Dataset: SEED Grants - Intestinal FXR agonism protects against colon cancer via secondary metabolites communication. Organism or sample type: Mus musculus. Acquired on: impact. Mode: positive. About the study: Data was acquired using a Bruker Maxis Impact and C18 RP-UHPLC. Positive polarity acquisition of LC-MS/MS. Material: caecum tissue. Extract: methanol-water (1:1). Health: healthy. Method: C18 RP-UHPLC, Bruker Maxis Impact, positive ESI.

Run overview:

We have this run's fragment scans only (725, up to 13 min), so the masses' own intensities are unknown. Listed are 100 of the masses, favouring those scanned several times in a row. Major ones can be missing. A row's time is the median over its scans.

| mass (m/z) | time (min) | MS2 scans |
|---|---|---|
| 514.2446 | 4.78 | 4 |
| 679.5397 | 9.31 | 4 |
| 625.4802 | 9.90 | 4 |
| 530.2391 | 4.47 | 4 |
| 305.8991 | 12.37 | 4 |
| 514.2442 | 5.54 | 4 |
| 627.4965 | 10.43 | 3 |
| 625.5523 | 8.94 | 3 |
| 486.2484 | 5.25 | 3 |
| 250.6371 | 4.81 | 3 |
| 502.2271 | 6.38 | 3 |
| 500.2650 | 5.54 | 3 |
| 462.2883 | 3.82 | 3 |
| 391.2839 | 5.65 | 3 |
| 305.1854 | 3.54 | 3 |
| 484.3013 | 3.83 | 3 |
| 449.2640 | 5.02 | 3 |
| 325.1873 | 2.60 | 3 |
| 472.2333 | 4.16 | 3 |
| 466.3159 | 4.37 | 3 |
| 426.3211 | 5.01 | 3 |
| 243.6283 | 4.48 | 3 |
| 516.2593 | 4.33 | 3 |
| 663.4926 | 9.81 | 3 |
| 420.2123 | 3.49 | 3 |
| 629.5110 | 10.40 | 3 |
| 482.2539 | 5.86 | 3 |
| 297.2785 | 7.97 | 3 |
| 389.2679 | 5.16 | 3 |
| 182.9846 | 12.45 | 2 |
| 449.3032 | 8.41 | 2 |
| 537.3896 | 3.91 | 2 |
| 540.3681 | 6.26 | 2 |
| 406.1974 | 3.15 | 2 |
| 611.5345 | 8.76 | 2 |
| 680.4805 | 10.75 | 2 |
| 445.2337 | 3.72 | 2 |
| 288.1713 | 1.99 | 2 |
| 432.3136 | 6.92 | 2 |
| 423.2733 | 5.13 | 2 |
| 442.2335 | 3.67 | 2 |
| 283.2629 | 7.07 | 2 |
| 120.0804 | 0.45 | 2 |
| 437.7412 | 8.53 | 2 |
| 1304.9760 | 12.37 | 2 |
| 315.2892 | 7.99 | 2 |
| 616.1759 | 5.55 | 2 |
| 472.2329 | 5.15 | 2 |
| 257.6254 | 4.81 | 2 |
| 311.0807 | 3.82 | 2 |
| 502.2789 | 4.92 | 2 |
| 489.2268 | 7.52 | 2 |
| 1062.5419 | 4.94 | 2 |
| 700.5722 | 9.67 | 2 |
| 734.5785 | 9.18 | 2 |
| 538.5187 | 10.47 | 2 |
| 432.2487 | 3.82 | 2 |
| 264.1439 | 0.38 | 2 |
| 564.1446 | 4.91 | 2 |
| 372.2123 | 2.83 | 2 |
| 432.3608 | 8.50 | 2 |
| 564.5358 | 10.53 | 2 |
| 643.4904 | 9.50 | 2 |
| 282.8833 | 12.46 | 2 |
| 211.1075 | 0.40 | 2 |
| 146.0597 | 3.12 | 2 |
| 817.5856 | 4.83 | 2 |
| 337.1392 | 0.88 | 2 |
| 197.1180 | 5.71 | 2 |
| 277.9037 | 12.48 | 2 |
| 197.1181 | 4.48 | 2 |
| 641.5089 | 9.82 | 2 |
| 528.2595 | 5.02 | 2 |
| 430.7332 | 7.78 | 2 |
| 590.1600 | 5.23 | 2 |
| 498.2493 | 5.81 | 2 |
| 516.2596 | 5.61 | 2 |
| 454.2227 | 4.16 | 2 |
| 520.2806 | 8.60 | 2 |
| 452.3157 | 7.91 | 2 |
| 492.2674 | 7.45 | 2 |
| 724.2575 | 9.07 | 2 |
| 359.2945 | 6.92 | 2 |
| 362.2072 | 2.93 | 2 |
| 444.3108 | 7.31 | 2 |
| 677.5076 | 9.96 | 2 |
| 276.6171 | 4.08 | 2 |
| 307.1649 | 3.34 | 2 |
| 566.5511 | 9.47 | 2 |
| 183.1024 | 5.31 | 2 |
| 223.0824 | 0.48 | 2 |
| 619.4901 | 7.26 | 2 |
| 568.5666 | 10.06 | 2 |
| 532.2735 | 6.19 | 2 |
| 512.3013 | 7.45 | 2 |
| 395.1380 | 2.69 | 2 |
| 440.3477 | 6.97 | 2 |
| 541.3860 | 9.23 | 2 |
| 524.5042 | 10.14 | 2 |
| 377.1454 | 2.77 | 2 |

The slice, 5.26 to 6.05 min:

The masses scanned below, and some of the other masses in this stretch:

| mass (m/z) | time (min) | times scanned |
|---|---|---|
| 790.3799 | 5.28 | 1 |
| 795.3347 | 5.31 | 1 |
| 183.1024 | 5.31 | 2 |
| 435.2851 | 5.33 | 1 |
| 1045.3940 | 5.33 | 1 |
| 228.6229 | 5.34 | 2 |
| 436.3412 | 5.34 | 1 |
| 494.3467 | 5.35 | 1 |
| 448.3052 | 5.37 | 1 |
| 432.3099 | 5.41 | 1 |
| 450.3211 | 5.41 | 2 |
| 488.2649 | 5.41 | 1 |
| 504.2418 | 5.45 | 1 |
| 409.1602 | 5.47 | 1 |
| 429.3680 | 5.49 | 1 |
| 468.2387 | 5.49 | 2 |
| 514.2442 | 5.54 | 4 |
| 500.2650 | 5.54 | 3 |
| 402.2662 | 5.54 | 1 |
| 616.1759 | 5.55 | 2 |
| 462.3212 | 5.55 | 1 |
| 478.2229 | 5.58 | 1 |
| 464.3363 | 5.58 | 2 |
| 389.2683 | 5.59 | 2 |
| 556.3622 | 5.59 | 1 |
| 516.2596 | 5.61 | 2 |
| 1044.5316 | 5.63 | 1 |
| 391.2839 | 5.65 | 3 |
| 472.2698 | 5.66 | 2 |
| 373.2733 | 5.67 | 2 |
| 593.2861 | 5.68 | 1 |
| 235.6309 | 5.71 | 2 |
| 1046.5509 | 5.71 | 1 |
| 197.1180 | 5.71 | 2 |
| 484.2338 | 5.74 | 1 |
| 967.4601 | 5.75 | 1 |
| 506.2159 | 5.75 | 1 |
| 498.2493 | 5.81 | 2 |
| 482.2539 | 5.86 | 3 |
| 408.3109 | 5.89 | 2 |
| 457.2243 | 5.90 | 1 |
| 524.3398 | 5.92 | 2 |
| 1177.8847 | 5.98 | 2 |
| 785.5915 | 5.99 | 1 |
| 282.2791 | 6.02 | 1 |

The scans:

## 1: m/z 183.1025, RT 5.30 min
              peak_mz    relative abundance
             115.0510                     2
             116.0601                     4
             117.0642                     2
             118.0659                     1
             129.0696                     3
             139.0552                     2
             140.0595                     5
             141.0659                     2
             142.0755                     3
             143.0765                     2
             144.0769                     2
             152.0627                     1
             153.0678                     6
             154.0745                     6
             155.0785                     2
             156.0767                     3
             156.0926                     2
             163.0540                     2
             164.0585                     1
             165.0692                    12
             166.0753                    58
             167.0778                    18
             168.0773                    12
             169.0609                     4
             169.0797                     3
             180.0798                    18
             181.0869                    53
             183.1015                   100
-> Neutral losses: NH3 to 166.0753.

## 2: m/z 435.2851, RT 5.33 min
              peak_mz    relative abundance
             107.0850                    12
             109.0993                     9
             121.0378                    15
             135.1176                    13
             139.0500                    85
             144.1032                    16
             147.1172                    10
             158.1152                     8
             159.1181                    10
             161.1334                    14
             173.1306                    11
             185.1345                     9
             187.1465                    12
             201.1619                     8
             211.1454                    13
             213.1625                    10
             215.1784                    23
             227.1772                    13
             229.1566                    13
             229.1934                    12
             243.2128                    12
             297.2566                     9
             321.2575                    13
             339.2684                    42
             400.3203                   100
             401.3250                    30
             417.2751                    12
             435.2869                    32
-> Ion formula probably C24H39N2O5+. This scan alone may not settle the call.

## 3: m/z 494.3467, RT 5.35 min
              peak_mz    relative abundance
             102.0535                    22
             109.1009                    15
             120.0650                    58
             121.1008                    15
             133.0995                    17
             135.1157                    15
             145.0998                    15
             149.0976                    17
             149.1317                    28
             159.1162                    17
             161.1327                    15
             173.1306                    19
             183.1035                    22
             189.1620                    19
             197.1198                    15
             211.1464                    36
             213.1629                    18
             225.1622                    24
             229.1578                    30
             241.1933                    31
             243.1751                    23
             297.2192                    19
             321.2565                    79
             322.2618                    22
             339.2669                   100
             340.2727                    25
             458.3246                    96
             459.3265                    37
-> Ion formula probably C28H48NO6+. This scan alone may not settle the call.

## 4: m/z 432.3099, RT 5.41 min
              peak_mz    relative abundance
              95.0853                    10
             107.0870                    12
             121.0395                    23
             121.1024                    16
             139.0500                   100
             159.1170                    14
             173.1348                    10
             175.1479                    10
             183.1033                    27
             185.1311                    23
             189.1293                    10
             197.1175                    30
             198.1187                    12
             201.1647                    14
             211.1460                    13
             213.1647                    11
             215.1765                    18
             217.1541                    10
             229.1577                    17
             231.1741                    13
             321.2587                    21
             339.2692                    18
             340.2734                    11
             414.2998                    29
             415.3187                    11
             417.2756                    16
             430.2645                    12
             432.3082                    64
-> Ion formula C26H42NO4+; adduct and structure open.

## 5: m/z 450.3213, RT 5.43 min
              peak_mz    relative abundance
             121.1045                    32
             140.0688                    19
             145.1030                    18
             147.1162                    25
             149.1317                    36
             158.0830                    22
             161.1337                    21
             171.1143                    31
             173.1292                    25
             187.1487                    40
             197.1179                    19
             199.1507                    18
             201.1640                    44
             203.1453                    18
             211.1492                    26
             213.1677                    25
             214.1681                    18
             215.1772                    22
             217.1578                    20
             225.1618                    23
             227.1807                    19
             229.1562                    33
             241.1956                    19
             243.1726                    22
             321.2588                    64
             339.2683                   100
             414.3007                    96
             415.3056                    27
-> Ion formula C26H44NO5+; adduct and structure open. This scan alone may not settle the call.

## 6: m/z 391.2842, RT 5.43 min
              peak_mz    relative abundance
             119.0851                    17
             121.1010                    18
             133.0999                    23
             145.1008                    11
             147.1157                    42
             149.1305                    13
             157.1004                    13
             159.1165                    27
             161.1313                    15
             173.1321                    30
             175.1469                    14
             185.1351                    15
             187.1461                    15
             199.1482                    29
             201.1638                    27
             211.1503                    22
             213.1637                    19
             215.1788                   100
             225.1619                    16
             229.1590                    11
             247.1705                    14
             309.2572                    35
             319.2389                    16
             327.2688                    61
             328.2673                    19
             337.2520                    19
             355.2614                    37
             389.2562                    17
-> C24H39O4+; most likely C24H38O4 as [M+H]+. No structure assigned. Estimated probability 0.82. Likely class: Steroids and steroid derivatives.
Peaks: 119.0851 C9H11+ | 121.1010 C9H13+ | 133.0999 C10H13+ | 145.1008 C11H13+ | 147.1157 C11H15+ | 157.1004 C12H13+ | 159.1165 C12H15+ | 161.1313 C12H17+ | 173.1321 C13H17+ | 175.1469 C13H19+ | 199.1482 C15H19+ | 201.1638 C15H21+ | 213.1637 C16H21+ | 215.1788 C16H23+ | 229.1590 C16H21O+ | 309.2572 C23H33+ | 337.2520 C24H33O+ (3 H2O lost) | 355.2614 C24H35O2+ (2 H2O lost)

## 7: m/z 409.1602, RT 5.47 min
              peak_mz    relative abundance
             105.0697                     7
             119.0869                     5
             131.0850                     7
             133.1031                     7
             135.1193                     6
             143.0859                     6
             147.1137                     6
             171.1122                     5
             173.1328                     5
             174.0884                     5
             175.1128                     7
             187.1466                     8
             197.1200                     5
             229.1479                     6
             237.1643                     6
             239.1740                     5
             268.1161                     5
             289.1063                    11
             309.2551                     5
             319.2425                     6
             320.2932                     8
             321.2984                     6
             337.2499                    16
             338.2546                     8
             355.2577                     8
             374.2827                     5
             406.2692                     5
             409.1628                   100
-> Ion formula probably C22H26NaO6+. This scan alone may not settle the call.

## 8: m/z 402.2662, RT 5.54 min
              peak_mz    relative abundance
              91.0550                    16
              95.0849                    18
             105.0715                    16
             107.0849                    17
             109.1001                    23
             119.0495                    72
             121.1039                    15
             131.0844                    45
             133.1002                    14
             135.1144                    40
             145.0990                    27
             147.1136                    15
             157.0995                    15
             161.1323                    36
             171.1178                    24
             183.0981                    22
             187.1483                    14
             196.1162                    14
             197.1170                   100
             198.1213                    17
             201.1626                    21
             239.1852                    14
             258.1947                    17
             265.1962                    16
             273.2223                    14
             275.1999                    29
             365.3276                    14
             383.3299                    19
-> Neutral losses: C5H7NO3 to 273.2223. Low-mass fragments fit 161.1323 C12H17+, 133.1002 C10H13+, 107.0849 C8H11+, 95.0849 C7H11+.

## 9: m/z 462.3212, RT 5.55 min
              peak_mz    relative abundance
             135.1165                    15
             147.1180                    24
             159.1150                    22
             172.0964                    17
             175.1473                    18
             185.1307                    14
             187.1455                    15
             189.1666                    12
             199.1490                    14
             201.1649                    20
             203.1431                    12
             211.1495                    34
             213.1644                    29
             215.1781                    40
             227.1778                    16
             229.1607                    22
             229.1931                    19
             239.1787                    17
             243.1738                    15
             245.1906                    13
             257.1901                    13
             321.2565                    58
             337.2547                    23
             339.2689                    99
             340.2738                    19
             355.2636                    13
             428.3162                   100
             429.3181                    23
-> Ion formula C27H44NO5+; adduct and structure open.

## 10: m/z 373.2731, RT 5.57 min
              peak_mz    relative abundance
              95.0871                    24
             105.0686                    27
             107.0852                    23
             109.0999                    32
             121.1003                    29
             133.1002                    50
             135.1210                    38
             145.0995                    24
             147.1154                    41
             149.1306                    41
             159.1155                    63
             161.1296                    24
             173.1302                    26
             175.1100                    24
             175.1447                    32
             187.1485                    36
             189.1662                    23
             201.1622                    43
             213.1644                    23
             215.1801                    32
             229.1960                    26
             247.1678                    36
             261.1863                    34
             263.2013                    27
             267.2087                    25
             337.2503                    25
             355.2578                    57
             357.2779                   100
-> Appears at about the same time as scan 6, and the two masses fit one molecule, C24H38O4, as [M+H]+ there and [M+H-H2O]+ here. That would make the ion C24H37O3+.

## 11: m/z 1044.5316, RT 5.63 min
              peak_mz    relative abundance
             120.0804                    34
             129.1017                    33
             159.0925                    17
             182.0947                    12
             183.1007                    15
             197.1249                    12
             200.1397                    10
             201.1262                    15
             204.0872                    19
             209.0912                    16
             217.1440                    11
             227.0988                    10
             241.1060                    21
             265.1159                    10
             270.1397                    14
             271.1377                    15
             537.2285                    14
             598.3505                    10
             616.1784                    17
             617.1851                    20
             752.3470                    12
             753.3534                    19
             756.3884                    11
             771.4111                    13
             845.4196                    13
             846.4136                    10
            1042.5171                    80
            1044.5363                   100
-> Low-mass fragments fit 129.1017 C6H13N2O+, 120.0804 C8H10N+.

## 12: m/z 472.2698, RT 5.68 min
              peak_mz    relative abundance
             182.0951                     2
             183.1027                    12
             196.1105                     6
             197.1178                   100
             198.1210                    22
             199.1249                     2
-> Ion formula probably C27H38NO6+. This scan alone may not settle the call.

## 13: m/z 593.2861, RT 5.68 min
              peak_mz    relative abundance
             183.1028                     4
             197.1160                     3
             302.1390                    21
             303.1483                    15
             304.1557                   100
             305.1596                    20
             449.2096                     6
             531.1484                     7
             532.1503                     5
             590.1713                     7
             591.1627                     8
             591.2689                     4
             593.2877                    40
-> Tentative formulas, best first: C33H41N2O8+ 0.48.

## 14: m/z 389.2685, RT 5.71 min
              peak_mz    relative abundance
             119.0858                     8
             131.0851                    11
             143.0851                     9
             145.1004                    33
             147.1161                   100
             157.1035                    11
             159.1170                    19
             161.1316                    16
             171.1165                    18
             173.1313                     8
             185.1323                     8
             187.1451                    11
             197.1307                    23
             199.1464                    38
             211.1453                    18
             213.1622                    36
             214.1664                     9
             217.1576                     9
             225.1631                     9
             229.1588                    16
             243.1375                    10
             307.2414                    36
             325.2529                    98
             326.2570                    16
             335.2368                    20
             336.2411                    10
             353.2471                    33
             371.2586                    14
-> Tentatively 3,12-Diketocholanic acid, CC(CCC(=O)O)C1CCC2C3CCC4CC(=O)CCC4(C)C3CC(=O)C12C (C24H36O4, [M+H]+). Estimated probability 0.69. Likely class: Steroids and steroid derivatives.
Structure candidates for C24H36O4 [M+H]+, most likely first: 3,12-Diketocholanic acid, CC(CCC(=O)O)C1CCC2C3CCC4CC(=O)CCC4(C)C3CC(=O)C12C 0.69 | 7,12-Dioxo-5beta-cholan-24-oic acid, CC(CCC(=O)O)C1CCC2C3C(=O)CC4CCCCC4(C)C3CC(=O)C12C 0.03 | other 0.28
Peaks: 119.0858 C9H11+ | 131.0851 C10H11+ | 143.0851 C11H11+ | 145.1004 C11H13+ | 147.1161 C11H15+ | 159.1170 C12H15+ | 161.1316 C12H17+ | 171.1165 C13H15+ | 173.1313 C13H17+ | 185.1323 C14H17+ | 213.1622 C16H21+ | 217.1576 C15H21O+ | 225.1631 C17H21+ | 229.1588 C16H21O+ | 243.1375 C16H19O2+ | 307.2414 C23H31+ | 325.2529 C23H33O+ (CH2O2 + H2O lost) | 335.2368 C24H31O+ (3 H2O lost) | 353.2471 C24H33O2+ (2 H2O lost) | 371.2586 C24H35O3+ (H2O lost)

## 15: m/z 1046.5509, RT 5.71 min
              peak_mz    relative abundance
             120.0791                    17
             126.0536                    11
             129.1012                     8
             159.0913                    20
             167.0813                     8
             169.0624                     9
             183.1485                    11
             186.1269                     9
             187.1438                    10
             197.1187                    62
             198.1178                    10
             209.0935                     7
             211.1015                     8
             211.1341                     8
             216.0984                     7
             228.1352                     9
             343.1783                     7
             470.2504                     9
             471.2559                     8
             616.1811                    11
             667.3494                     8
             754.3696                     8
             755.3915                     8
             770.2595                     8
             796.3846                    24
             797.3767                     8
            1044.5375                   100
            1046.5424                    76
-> Low-mass fragments fit 167.0813 C8H11N2O2+, 159.0913 C10H11N2+.

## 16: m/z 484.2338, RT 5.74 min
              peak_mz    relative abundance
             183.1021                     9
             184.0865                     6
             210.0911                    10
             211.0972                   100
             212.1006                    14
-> [M+H]+ of C28H29N5O3; a weak lead is CN(C(=O)Oc1cccc(-c2ccc(N3CCOCC3)cc2)c1)C1(c2ccnc(C#N)n2)CCCC1 or something close to it. Estimated probability 0.51.
Peaks: 183.1021 C10H15O3+ | 184.0865 C11H10N3+ | 210.0911 C14H12NO+ | 211.0972 C12H11N4+

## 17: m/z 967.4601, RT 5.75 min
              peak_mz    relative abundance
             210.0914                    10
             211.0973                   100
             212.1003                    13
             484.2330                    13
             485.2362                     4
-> Comes out with scan 16, and the two masses fit one molecule, C28H29N5O3, as [M+H]+ there and [2M+H]+ here. The ion is then C56H59N10O6+.
Peaks: 210.0914 C14H12NO+ | 211.0973 C12H11N4+ | 484.2330 C28H30N5O3+

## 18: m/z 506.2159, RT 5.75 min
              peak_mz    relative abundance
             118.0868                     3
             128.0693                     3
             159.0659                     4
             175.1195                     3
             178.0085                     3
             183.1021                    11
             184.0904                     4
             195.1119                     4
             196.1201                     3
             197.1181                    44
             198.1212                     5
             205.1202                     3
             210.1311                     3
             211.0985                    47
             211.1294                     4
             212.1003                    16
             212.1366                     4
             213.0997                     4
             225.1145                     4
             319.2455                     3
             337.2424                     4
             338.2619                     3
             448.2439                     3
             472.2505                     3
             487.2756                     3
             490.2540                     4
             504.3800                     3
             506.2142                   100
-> Elutes with scan 16, and together they fit one molecule, C28H29N5O3, as [M+H]+ there and [M+Na]+ here. The ion is then C28H29N5NaO3+.

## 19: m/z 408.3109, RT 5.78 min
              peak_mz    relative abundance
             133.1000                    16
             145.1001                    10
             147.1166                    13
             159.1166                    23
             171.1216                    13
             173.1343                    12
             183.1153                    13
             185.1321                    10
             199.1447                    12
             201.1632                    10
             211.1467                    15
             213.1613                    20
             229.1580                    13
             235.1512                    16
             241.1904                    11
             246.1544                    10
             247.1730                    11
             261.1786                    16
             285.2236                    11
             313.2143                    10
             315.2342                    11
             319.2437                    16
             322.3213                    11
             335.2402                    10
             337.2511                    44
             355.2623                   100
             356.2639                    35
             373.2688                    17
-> C24H42NO4+; most likely C24H38O4 as [M+NH4]+. No structure assigned.

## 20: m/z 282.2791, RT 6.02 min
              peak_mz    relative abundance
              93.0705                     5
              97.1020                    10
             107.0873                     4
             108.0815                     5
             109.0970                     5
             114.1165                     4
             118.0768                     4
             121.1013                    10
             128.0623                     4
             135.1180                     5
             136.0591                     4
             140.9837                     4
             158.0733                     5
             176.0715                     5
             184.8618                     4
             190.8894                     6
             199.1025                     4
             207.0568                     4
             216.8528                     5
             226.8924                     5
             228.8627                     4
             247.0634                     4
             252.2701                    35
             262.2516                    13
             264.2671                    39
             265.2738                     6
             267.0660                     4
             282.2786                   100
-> Ion formula C18H36NO+; adduct and structure open.

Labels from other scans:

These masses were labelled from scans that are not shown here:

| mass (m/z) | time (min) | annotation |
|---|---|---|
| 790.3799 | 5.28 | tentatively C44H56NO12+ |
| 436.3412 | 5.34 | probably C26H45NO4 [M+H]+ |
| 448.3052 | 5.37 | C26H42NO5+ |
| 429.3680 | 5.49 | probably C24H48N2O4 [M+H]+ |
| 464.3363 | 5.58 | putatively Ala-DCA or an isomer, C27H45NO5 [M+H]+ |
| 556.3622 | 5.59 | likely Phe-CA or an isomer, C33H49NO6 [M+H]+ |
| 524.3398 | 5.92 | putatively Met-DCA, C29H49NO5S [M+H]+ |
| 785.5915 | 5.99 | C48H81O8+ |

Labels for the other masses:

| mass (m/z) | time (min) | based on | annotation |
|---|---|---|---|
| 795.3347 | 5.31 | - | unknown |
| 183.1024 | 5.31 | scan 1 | unknown |
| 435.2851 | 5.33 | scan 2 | tentatively C24H39N2O5+ |
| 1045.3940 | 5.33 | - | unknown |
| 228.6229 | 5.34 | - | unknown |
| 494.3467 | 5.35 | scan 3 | tentatively C28H48NO6+ |
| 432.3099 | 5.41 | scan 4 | probably C26H42NO4+ |
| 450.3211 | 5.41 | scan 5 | probably C26H44NO5+ |
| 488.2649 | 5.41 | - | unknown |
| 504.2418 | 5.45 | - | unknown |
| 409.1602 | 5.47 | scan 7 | tentatively C22H26NaO6+ |
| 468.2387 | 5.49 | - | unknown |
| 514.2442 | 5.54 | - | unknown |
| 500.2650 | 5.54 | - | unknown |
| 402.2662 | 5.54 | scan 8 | unknown |
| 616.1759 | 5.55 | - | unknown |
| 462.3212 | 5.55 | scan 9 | probably C27H44NO5+ |
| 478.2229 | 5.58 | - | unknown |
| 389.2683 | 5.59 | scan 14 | tentatively 3,12-Diketocholanic acid, C24H36O4 [M+H]+ |
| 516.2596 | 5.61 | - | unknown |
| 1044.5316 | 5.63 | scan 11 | unknown |
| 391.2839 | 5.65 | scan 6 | probably C24H38O4 [M+H]+ |
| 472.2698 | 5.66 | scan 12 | tentatively C27H38NO6+ |
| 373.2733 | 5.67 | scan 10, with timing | probably [M+H-H2O]+ of the molecule that gives 391.2839 (C24H38O4) |
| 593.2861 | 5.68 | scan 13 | unknown |
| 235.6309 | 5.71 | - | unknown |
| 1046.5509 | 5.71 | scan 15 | unknown |
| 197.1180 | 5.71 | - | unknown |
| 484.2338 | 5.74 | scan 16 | tentatively CN(C(=O)Oc1cccc(-c2ccc(N3CCOCC3)cc2)c1)C1(c2ccnc(C#N)n2)CCCC1 or an isomer, C28H29N5O3 [M+H]+ |
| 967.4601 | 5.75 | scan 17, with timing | probably [2M+H]+ of the molecule that gives 484.2338 (C28H29N5O3) |
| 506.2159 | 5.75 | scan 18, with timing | probably [M+Na]+ of the molecule that gives 484.2338 (C28H29N5O3) |
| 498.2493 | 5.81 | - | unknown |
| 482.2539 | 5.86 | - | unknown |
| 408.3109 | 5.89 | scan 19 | probably C24H38O4 [M+NH4]+ |
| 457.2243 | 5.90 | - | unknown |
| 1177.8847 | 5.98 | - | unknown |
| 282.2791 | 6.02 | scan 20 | probably C18H36NO+ |

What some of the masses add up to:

- At 5.65 min, 2 masses probably come from one molecule, C24H38O4: 391.2839 [M+H]+ and 373.2733 [M+H-H2O]+.
- At 5.74 min, 3 masses probably come from one molecule, tentatively CN(C(=O)Oc1cccc(-c2ccc(N3CCOCC3)cc2)c1)C1(c2ccnc(C#N)n2)CCCC1 or an isomer (C28H29N5O3): 484.2338 [M+H]+, 506.2159 [M+Na]+ and 967.4601 [2M+H]+.